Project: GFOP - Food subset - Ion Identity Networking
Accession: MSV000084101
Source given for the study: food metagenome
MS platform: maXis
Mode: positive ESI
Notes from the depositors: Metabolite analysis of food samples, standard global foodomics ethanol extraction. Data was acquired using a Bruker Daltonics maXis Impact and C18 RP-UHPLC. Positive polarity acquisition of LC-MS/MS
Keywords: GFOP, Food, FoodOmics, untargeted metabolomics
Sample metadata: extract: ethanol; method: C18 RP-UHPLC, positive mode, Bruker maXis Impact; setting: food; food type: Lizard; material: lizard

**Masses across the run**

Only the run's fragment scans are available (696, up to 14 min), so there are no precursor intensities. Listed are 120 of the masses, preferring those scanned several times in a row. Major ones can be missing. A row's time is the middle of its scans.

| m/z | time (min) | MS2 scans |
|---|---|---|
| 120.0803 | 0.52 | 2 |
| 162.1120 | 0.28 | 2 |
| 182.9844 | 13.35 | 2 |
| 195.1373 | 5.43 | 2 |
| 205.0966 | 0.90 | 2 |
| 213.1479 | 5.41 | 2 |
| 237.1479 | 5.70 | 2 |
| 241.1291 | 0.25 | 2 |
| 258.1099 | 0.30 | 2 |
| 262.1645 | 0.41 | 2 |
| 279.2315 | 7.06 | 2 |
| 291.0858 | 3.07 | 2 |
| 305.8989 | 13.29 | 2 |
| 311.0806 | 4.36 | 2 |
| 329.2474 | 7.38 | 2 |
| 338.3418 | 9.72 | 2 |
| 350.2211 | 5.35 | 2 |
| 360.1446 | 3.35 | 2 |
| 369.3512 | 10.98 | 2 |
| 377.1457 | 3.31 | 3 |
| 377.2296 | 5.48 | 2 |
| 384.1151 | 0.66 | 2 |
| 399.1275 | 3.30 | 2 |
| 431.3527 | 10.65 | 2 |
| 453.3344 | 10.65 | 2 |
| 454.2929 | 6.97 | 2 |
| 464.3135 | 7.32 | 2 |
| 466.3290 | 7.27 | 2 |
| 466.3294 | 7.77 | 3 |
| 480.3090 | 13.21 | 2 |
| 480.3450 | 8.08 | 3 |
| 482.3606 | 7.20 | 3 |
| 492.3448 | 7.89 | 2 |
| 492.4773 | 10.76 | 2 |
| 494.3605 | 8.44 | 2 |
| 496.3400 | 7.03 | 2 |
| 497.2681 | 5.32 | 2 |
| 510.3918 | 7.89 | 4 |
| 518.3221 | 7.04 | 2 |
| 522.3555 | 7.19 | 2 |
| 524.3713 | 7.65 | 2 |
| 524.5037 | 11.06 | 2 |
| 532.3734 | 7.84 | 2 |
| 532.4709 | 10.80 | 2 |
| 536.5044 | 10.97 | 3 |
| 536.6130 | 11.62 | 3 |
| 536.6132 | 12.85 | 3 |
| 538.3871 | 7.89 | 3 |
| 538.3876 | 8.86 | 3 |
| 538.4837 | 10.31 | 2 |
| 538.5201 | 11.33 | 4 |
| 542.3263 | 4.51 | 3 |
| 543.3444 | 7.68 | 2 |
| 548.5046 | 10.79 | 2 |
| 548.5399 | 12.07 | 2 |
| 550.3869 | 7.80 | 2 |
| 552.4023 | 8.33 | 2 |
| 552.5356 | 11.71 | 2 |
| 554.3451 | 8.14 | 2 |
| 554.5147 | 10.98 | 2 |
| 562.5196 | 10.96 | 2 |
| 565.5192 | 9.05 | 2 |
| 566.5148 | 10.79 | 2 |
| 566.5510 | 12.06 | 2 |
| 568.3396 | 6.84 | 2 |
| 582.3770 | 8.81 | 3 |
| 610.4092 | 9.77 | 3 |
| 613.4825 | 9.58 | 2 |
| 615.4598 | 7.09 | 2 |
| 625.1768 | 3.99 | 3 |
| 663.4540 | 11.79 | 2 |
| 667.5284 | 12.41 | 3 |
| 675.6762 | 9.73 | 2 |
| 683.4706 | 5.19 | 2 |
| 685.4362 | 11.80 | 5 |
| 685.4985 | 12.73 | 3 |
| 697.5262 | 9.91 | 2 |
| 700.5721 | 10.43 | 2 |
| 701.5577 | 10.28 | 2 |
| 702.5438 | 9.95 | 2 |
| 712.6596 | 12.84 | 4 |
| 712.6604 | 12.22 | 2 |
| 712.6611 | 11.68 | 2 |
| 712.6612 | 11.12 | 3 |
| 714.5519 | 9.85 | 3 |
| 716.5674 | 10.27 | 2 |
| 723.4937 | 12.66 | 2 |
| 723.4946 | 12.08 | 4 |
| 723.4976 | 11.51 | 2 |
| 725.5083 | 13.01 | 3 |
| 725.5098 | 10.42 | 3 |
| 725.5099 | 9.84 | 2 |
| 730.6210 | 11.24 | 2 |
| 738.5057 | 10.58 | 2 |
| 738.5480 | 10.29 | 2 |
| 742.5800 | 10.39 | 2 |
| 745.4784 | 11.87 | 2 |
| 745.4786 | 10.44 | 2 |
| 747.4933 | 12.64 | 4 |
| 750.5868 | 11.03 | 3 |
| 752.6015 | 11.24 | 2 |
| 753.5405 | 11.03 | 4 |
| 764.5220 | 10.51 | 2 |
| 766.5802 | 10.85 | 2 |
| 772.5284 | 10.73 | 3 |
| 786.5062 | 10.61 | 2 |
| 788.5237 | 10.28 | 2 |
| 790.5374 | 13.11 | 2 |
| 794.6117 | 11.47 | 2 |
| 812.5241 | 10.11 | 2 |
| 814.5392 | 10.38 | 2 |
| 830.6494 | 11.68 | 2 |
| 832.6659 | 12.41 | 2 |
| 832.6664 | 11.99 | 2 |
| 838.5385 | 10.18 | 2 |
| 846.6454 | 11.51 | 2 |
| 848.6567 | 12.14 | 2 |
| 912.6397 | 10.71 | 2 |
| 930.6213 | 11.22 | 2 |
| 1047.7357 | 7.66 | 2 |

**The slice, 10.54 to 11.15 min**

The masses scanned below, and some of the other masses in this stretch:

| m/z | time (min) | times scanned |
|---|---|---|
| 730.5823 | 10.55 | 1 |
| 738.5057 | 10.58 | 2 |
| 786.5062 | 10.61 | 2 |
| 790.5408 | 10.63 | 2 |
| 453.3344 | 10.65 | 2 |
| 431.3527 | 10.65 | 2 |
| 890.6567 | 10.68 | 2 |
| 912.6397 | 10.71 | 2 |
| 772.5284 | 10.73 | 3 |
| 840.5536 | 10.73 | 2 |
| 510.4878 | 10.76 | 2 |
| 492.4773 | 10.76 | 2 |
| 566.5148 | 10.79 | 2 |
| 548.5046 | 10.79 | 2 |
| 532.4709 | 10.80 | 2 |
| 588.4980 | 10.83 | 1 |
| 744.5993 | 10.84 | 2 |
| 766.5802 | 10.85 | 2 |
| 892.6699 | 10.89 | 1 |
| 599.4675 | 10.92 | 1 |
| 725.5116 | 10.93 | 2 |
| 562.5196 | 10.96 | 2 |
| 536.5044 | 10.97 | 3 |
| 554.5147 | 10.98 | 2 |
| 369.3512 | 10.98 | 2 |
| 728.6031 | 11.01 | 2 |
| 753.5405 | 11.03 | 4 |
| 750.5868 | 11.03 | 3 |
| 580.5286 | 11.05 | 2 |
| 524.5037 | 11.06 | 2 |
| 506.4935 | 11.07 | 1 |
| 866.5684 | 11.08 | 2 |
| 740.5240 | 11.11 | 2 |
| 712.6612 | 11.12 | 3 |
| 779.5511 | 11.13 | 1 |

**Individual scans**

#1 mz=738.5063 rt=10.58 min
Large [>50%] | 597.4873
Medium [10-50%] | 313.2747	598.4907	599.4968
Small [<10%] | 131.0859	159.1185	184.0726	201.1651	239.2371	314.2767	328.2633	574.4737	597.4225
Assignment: Composition C41H73NO8P+; not identified further. Class: Glycerophospholipids.
Peak assignments: 131.0859 C10H11+ | 184.0726 C5H15NO4P+ | 239.2371 C16H31O+ | 313.2747 C22H35N+• | 328.2633 C22H34NO+ | 597.4873 C39H65O4+

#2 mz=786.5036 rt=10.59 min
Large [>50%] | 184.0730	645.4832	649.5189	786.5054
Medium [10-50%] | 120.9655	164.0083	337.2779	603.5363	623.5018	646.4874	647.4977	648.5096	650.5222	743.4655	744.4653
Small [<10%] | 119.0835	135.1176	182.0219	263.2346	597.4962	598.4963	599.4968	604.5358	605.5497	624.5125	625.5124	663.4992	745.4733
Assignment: Ion formula probably C43H74NNaO8P+.
Peak assignments: 164.0083 C2H8NNaO4P+ | 263.2346 C16H32NaO+ | 599.4968 C37H68NaO4+ | 603.5363 C42H69NO+• | 605.5497 C39H73O4+ | 625.5124 C39H70NaO4+ | 645.4832 C41H66NaO4+ | 649.5189 C39H72NO4P+• | 744.4653 C41H70NaO8P+• | 745.4733 C41H71NaO8P+ | 786.5054 precursor

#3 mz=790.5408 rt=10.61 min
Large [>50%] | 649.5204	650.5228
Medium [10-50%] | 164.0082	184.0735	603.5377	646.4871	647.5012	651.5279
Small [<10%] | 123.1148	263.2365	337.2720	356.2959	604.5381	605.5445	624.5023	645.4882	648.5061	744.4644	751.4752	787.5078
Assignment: Composition C45H77NO8P+; not identified further. This scan alone may not settle the call.

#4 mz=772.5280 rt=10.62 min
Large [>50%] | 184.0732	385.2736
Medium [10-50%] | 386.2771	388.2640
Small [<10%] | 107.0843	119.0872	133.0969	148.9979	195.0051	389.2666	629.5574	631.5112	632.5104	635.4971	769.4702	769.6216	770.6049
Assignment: Composition C45H75NO7P+; not identified further. Class: Glycerophospholipids.
Peak assignments: 107.0843 C8H11+ | 184.0732 C5H15NO4P+ | 195.0051 C5H8O6P+ | 385.2736 C25H37O3+ | 388.2640 C27H34NO+

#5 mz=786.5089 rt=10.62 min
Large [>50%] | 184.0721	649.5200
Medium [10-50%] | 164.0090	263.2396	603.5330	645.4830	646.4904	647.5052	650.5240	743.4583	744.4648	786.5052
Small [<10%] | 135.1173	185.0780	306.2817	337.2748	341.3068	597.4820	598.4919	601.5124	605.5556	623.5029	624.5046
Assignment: Ion formula probably C43H74NNaO8P+.
Peak assignments: 135.1173 C10H15+ | 601.5124 C37H70NaO4+ | 623.5029 C41H67O4+ | 645.4830 C41H66NaO4+ | 646.4904 C37H70NNaO4P+ | 649.5200 C39H72NO4P+• | 743.4583 C41H69NaO8P+ | 744.4648 C41H70NaO8P+• | 786.5052 precursor

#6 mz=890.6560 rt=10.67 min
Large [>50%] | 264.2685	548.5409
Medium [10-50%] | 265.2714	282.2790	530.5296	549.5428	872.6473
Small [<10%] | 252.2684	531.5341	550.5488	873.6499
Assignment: C48H92NO13+; most likely C48H91NO13 as [M+H]+. No structure assigned. Class: Sphingolipids.
Peak assignments: 252.2684 C17H34N+ | 264.2685 C18H34N+ | 282.2790 C18H36NO+ | 530.5296 C36H68NO+ | 548.5409 C36H70NO2+

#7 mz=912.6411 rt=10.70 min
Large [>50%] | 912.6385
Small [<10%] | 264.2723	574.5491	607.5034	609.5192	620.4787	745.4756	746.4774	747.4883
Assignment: Comes out with scan 6, and the two masses fit one molecule, C48H91NO13, as [M+H]+ there and [M+Na]+ here. Likely the lipid Hex2Cer 36:1;O2 (C48H91NO13, [M+Na]+). This ion alone may not settle the call.
Peak assignments: 574.5491 C36H73NNaO2+ | 609.5192 C39H70NaO3+ | 747.4883 C39H71O13+ | 912.6385 precursor

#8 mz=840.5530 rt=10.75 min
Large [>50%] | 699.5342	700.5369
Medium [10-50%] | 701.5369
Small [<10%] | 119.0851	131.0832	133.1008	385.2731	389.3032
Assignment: phosphatidylethanolamine; PE 44:10; C49H78NO8P; [M+H]+.
Peak assignments: 119.0851 C9H11+ | 133.1008 C10H13+ | 385.2731 C25H37O3+ | 389.3032 C25H41O3+ | 699.5342 C47H71O4+

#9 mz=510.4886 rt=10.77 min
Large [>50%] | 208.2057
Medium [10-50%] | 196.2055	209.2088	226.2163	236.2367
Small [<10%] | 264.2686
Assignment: Likely the lipid Cer 32:1;O2 (C32H63NO3, [M+H]+).
Peak assignments: 196.2055 C13H26N+ | 208.2057 C14H26N+ | 226.2163 C14H28NO+ | 236.2367 C16H30N+ | 264.2686 C18H34N+

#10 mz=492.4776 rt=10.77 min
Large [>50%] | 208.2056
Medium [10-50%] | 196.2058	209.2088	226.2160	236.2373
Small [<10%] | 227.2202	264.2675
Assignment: Elutes with scan 9, and the two masses fit one molecule, C32H63NO3, as [M+H]+ there and [M+H-H2O]+ here. Likely the lipid Cer 32:1;O2 (C32H63NO3, [M+H-H2O]+).
Peak assignments: 196.2058 C13H26N+ | 208.2056 C14H26N+ | 226.2160 C14H28NO+ | 236.2373 C16H30N+ | 264.2675 C18H34N+

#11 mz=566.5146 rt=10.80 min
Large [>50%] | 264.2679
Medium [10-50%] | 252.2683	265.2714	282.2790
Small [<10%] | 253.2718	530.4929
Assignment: [M+H]+ of Cer 35:2;O3, C35H67NO4.
Peak assignments: 252.2683 C17H34N+ | 264.2679 C18H34N+ | 282.2790 C18H36NO+ | 530.4929 C35H64NO2+

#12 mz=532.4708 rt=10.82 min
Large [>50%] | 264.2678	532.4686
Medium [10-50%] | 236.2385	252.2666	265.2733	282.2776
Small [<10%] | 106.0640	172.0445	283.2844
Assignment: Comes out with scan 9, and together they fit one molecule, C32H63NO3, as [M+H]+ there and [M+Na]+ here. Tentatively the lipid Cer 32:1;O2 (C32H63NO3, [M+Na]+). This ion alone may not settle the call.
Peak assignments: 106.0640 C7H8N+ | 252.2666 C17H34N+ | 264.2678 C18H34N+ | 282.2776 C18H36NO+ | 532.4686 precursor

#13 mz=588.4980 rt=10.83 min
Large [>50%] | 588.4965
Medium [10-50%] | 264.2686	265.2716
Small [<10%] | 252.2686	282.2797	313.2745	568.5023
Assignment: Comes out with scan 11, and the two masses fit one molecule, C35H67NO4, as [M+H]+ there and [M+Na]+ here. Likely the lipid Cer 35:2;O3 (C35H67NO4, [M+Na]+). This ion alone may not settle the call.
Peak assignments: 252.2686 C17H34N+ | 264.2686 C18H34N+ | 588.4965 precursor

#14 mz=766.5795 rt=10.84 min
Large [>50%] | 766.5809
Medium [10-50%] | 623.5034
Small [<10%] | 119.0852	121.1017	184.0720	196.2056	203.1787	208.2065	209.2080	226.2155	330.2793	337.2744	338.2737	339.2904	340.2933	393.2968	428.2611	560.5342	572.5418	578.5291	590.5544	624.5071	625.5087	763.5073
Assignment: Tentatively the lipid HexCer 36:1;O3 (C42H81NO9, [M+Na]+). This ion alone may not settle the call.
Peak assignments: 119.0852 C9H11+ | 121.1017 C9H13+ | 196.2056 C13H26N+ | 203.1787 C15H23+ | 226.2155 C14H28NO+ | 330.2793 C22H36NO+ | 339.2904 C24H37N+• | 393.2968 C22H42NaO4+ | 560.5342 C35H71NNaO2+ | 578.5291 C40H68NO+ | 623.5034 C41H67O4+ | 766.5809 precursor

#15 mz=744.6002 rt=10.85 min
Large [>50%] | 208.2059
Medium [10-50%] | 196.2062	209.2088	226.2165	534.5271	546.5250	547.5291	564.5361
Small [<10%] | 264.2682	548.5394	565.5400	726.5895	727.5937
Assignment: Elutes with scan 14, and together they fit one molecule, C42H81NO9, as [M+Na]+ there and [M+H]+ here. Likely the lipid HexCer 36:1;O3 (C42H81NO9, [M+H]+).
Peak assignments: 196.2062 C13H26N+ | 208.2059 C14H26N+ | 226.2165 C14H28NO+ | 264.2682 C18H34N+ | 546.5250 C36H68NO2+ | 548.5394 C36H70NO2+

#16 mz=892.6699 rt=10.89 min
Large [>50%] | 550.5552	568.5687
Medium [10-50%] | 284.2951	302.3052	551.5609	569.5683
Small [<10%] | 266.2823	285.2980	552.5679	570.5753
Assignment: Tentatively the lipid Hex2Cer 36:0;O2 (C48H93NO13, [M+H]+).
Peak assignments: 266.2823 C18H36N+ | 284.2951 C18H38NO+ | 302.3052 C18H40NO2+ | 550.5552 C36H72NO2+ | 552.5679 C36H74NO2+

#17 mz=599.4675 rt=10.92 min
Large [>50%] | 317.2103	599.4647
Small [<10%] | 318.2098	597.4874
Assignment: Ion formula probably C36H64NaO5+. This scan alone may not settle the call.
Peak assignments: 317.2103 C20H29O3+ | 599.4647 precursor

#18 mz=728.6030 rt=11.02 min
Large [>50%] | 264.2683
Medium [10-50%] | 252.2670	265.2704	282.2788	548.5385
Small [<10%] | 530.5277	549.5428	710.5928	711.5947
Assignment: hexosylceramide; HexCer 18:1;O2/18:0; C42H81NO8; [M+H]+.
Peak assignments: 252.2670 C17H34N+ | 264.2683 C18H34N+ | 282.2788 C18H36NO+ | 530.5277 C36H68NO+ | 548.5385 C36H70NO2+ | 710.5928 C42H80NO7+

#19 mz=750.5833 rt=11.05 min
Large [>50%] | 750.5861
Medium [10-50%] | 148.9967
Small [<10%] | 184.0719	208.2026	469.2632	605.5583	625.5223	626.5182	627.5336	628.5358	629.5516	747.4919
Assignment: Elutes with scan 18, and the two masses fit one molecule, C42H81NO8, as [M+H]+ there and [M+Na]+ here. So this ion is probably C42H81NNaO8+.

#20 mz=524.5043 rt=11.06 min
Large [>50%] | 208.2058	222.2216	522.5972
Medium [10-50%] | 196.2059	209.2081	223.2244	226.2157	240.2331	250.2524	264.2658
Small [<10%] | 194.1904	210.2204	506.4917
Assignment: Tentatively the lipid Cer 33:1;O2 (C33H65NO3, [M+H]+).
Peak assignments: 194.1904 C13H24N+ | 196.2059 C13H26N+ | 208.2058 C14H26N+ | 210.2204 C14H28N+ | 222.2216 C15H28N+ | 226.2157 C14H28NO+ | 250.2524 C17H32N+ | 506.4917 C33H64NO2+

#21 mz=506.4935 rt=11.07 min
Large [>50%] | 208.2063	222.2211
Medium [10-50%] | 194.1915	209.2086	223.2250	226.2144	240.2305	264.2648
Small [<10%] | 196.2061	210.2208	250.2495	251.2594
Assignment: Elutes with scan 20, and together they fit one molecule, C33H65NO3, as [M+H]+ there and [M+H-H2O]+ here. That would make the ion C33H64NO2+.

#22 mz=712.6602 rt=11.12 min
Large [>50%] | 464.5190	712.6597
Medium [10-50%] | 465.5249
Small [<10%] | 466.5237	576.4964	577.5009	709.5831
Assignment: Formula candidates: C47H86NO3+ 0.59.

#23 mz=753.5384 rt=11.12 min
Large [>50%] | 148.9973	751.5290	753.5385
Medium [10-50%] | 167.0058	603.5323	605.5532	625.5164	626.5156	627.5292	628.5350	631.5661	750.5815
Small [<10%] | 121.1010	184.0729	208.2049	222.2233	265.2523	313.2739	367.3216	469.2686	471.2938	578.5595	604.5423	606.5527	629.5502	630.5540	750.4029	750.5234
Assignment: C41H79NaO8P+; most likely C41H79O8P as [M+Na]+. No structure assigned. Class: Glycerophospholipids.
Candidates for C41H79O8P [M+Na]+, with the chance of each: 24% CCCCCCCCC=CCCCCCCCC(=O)OC(COC(=O)CCCCCCCCCCCCCCCCC)COP(=O)(O)OCC | 6% CCCCCCCCC=CCCCCCCCCCC(=O)OC(COC(=O)CCCCCCCCCCCCCCC)COP(=O)(O)OCC | 3% CCCCCCCCCC=CCCCCCCCC(=O)OC(COC(=O)CCCCCCCCCCCCCCCC)COP(=O)(O)OCC | 67% something else
Peak assignments: 121.1010 C9H13+ | 148.9973 C2H7NaO4P+ | 265.2523 C18H33O+ | 313.2739 C19H37O3+ | 469.2686 C23H43NaO6P+ | 627.5292 C39H72NaO4+ | 753.5385 precursor

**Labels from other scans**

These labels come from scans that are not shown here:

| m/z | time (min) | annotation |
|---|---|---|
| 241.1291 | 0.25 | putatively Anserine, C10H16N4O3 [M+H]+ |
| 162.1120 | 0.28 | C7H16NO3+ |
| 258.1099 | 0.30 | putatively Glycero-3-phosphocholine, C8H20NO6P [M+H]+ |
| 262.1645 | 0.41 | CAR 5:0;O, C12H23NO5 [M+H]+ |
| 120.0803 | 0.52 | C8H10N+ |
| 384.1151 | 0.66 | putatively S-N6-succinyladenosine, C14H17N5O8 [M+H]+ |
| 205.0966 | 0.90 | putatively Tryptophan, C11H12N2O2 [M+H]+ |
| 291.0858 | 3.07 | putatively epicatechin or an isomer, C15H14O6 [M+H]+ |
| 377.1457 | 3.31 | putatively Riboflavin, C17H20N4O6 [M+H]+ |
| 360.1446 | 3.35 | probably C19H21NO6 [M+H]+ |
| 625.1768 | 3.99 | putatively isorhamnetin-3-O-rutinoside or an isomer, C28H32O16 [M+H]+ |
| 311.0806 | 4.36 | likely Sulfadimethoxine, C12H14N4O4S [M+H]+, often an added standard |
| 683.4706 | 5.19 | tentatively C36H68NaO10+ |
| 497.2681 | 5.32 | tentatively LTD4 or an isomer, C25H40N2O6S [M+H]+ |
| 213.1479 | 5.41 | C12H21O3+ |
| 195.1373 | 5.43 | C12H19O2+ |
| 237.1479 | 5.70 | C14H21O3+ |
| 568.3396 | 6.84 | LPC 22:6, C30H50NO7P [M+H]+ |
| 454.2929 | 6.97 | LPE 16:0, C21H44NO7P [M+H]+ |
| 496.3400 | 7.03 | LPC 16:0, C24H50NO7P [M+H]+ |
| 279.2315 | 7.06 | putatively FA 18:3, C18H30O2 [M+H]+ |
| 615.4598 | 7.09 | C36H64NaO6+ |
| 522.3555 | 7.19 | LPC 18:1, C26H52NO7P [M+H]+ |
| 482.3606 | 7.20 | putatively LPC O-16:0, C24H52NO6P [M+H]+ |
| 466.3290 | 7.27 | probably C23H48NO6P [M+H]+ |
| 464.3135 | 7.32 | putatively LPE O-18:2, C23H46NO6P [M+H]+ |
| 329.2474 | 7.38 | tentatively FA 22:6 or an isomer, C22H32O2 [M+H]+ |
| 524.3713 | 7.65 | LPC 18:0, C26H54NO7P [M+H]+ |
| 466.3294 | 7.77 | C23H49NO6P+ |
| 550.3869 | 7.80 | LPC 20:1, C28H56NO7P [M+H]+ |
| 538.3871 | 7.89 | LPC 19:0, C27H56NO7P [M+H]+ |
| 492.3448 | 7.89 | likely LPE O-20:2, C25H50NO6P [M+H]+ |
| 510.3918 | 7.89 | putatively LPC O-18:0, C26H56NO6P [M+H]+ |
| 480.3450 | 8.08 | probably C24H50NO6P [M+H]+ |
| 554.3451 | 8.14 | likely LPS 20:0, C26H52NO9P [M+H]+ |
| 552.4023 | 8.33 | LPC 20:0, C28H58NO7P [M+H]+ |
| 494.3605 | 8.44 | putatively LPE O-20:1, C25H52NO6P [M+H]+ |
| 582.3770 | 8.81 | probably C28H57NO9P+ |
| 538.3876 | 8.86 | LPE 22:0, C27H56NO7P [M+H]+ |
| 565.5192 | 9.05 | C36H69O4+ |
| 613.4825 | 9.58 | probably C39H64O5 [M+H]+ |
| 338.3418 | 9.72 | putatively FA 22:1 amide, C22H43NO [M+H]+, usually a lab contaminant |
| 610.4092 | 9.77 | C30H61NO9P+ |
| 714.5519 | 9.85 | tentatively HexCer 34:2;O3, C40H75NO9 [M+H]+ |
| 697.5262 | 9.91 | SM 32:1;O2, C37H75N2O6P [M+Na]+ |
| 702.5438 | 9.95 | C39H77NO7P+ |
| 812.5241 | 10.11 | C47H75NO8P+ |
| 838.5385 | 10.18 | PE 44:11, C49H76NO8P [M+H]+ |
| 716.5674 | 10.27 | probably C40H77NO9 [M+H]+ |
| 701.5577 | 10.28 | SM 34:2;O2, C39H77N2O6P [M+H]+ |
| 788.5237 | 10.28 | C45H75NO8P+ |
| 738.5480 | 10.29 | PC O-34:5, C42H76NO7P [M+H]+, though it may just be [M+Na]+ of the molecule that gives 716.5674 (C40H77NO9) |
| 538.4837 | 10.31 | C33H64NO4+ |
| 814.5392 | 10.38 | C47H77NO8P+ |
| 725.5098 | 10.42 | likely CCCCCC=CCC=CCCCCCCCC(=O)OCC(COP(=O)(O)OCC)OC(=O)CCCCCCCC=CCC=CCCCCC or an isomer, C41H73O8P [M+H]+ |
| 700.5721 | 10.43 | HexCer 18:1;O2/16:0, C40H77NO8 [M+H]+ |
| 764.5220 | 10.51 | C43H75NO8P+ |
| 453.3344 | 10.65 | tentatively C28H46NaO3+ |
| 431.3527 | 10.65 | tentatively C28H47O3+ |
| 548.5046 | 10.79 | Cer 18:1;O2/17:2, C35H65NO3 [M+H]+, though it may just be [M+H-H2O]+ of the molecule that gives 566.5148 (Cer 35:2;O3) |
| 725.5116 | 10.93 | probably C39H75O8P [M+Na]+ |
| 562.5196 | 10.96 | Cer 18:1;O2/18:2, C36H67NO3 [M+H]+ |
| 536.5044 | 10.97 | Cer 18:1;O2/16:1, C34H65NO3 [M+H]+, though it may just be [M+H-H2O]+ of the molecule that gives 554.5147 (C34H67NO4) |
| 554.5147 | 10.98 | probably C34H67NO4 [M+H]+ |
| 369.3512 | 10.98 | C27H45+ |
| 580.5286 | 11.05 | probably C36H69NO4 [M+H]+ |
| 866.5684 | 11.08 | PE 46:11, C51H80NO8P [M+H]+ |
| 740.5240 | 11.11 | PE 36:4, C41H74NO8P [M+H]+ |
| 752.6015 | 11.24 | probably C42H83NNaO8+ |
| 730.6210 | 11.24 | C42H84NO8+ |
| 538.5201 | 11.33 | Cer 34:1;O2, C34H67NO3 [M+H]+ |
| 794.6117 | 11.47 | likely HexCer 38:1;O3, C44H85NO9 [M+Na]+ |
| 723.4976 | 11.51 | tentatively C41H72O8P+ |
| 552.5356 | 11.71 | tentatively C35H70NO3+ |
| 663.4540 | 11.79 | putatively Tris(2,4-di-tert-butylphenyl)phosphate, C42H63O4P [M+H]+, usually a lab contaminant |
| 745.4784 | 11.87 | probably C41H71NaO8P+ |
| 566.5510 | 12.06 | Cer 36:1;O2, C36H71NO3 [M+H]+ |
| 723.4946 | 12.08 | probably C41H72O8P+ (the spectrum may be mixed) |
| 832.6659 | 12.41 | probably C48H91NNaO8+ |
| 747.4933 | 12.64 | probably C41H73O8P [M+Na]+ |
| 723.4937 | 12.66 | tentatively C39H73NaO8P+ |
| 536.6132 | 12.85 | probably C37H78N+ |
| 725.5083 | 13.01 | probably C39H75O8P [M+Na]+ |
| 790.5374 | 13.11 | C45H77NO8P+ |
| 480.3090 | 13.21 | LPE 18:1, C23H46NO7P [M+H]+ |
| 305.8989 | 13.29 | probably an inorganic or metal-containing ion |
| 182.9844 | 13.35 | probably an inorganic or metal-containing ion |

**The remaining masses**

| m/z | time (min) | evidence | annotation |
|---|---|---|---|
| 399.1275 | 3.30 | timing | probably [M+Na]+ of the molecule that gives 377.1457 (putatively Riboflavin) |
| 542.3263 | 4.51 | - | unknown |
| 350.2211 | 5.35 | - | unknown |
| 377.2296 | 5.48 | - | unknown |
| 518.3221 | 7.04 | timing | probably [M+Na]+ of the molecule that gives 496.3400 (LPC 16:0) |
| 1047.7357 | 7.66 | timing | probably [2M+H]+ of the molecule that gives 524.3713 (LPC 18:0) |
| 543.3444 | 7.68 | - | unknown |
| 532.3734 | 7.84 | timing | probably [M+Na]+ of the molecule that gives 510.3918 (putatively LPC O-18:0) |
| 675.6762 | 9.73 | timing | probably [2M+H]+ of the molecule that gives 338.3418 (putatively FA 22:1 amide), usually a lab contaminant |
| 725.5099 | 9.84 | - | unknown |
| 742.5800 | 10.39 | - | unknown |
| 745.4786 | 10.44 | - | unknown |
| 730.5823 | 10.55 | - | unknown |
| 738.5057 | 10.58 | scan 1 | C41H73NO8P+ |
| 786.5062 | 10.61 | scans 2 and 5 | tentatively C43H74NNaO8P+ |
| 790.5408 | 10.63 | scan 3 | probably C45H77NO8P+ |
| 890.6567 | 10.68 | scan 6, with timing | probably [M+H]+ of the molecule that gives 912.6397 (likely Hex2Cer 36:1;O2) |
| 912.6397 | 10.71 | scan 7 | likely Hex2Cer 36:1;O2, C48H91NO13 [M+Na]+ |
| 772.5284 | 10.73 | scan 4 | C45H75NO7P+ |
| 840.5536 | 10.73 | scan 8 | PE 44:10, C49H78NO8P [M+H]+ |
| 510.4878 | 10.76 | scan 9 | likely Cer 32:1;O2, C32H63NO3 [M+H]+ |
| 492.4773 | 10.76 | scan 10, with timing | probably [M+H-H2O]+ of the molecule that gives 510.4878 (likely Cer 32:1;O2) |
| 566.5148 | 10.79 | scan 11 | Cer 35:2;O3, C35H67NO4 [M+H]+ |
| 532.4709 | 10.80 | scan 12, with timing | probably [M+Na]+ of the molecule that gives 510.4878 (likely Cer 32:1;O2) |
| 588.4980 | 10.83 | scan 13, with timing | probably [M+Na]+ of the molecule that gives 566.5148 (Cer 35:2;O3) |
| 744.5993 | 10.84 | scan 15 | likely HexCer 36:1;O3, C42H81NO9 [M+H]+ |
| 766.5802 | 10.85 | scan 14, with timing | probably [M+Na]+ of the molecule that gives 744.5993 (likely HexCer 36:1;O3) |
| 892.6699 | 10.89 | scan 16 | tentatively Hex2Cer 36:0;O2, C48H93NO13 [M+H]+ |
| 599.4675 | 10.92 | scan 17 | tentatively C36H64NaO5+ |
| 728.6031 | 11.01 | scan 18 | HexCer 18:1;O2/18:0, C42H81NO8 [M+H]+ |
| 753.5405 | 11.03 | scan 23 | probably C41H79O8P [M+Na]+ |
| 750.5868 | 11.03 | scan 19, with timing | probably [M+Na]+ of the molecule that gives 728.6031 (HexCer 18:1;O2/18:0) |
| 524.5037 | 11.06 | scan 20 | tentatively Cer 33:1;O2, C33H65NO3 [M+H]+ |
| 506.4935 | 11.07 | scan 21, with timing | probably [M+H-H2O]+ of the molecule that gives 524.5037 (tentatively Cer 33:1;O2) |
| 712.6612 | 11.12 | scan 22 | unknown |
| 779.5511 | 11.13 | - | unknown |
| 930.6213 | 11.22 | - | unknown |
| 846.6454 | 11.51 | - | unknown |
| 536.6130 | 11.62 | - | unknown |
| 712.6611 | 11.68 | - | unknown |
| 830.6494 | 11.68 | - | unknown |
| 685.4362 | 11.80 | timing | probably [M+Na]+ of the molecule that gives 663.4540 (putatively Tris(2,4-di-tert-butylphenyl)phosphate), usually a lab contaminant |
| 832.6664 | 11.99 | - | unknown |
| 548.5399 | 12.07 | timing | probably [M+H-H2O]+ of the molecule that gives 566.5510 (Cer 36:1;O2) |
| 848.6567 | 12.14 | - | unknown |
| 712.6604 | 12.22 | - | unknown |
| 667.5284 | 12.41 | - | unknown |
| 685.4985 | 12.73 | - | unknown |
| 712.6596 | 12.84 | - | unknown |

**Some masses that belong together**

- At 3.31 min, 2 masses probably come from one molecule, putatively Riboflavin (C17H20N4O6): 377.1457 [M+H]+ and 399.1275 [M+Na]+.
- At 7.03 min, 2 masses probably come from one molecule, LPC 16:0 (C24H50NO7P): 496.3400 [M+H]+ and 518.3221 [M+Na]+.
- At 7.65 min, 2 masses probably come from one molecule, LPC 18:0 (C26H54NO7P): 524.3713 [M+H]+ and 1047.7357 [2M+H]+.
- At 7.89 min, 2 masses probably come from one molecule, putatively LPC O-18:0 (C26H56NO6P): 510.3918 [M+H]+ and 532.3734 [M+Na]+.
- At 9.72 min, 2 masses probably come from one molecule, putatively FA 22:1 amide (C22H43NO), usually a lab contaminant: 338.3418 [M+H]+ and 675.6762 [2M+H]+.
- At 10.71 min, 2 masses probably come from one molecule, likely Hex2Cer 36:1;O2 (C48H91NO13): 912.6397 [M+Na]+ and 890.6567 [M+H]+.
- At 10.76 min, 3 masses probably come from one molecule, likely Cer 32:1;O2 (C32H63NO3): 510.4878 [M+H]+, 532.4709 [M+Na]+ and 492.4773 [M+H-H2O]+.
- At 10.79 min, 2 masses probably come from one molecule, Cer 35:2;O3 (C35H67NO4): 566.5148 [M+H]+ and 588.4980 [M+Na]+.
- At 10.84 min, 2 masses probably come from one molecule, likely HexCer 36:1;O3 (C42H81NO9): 744.5993 [M+H]+ and 766.5802 [M+Na]+.
- At 11.01 min, 2 masses probably come from one molecule, HexCer 18:1;O2/18:0 (C42H81NO8): 728.6031 [M+H]+ and 750.5868 [M+Na]+.
- At 11.06 min, 2 masses probably come from one molecule, tentatively Cer 33:1;O2 (C33H65NO3): 524.5037 [M+H]+ and 506.4935 [M+H-H2O]+.
- At 11.79 min, 2 masses probably come from one molecule, putatively Tris(2,4-di-tert-butylphenyl)phosphate (C42H63O4P), usually a lab contaminant: 663.4540 [M+H]+ and 685.4362 [M+Na]+.
- At 12.06 min, 2 masses probably come from one molecule, Cer 36:1;O2 (C36H71NO3): 566.5510 [M+H]+ and 548.5399 [M+H-H2O]+.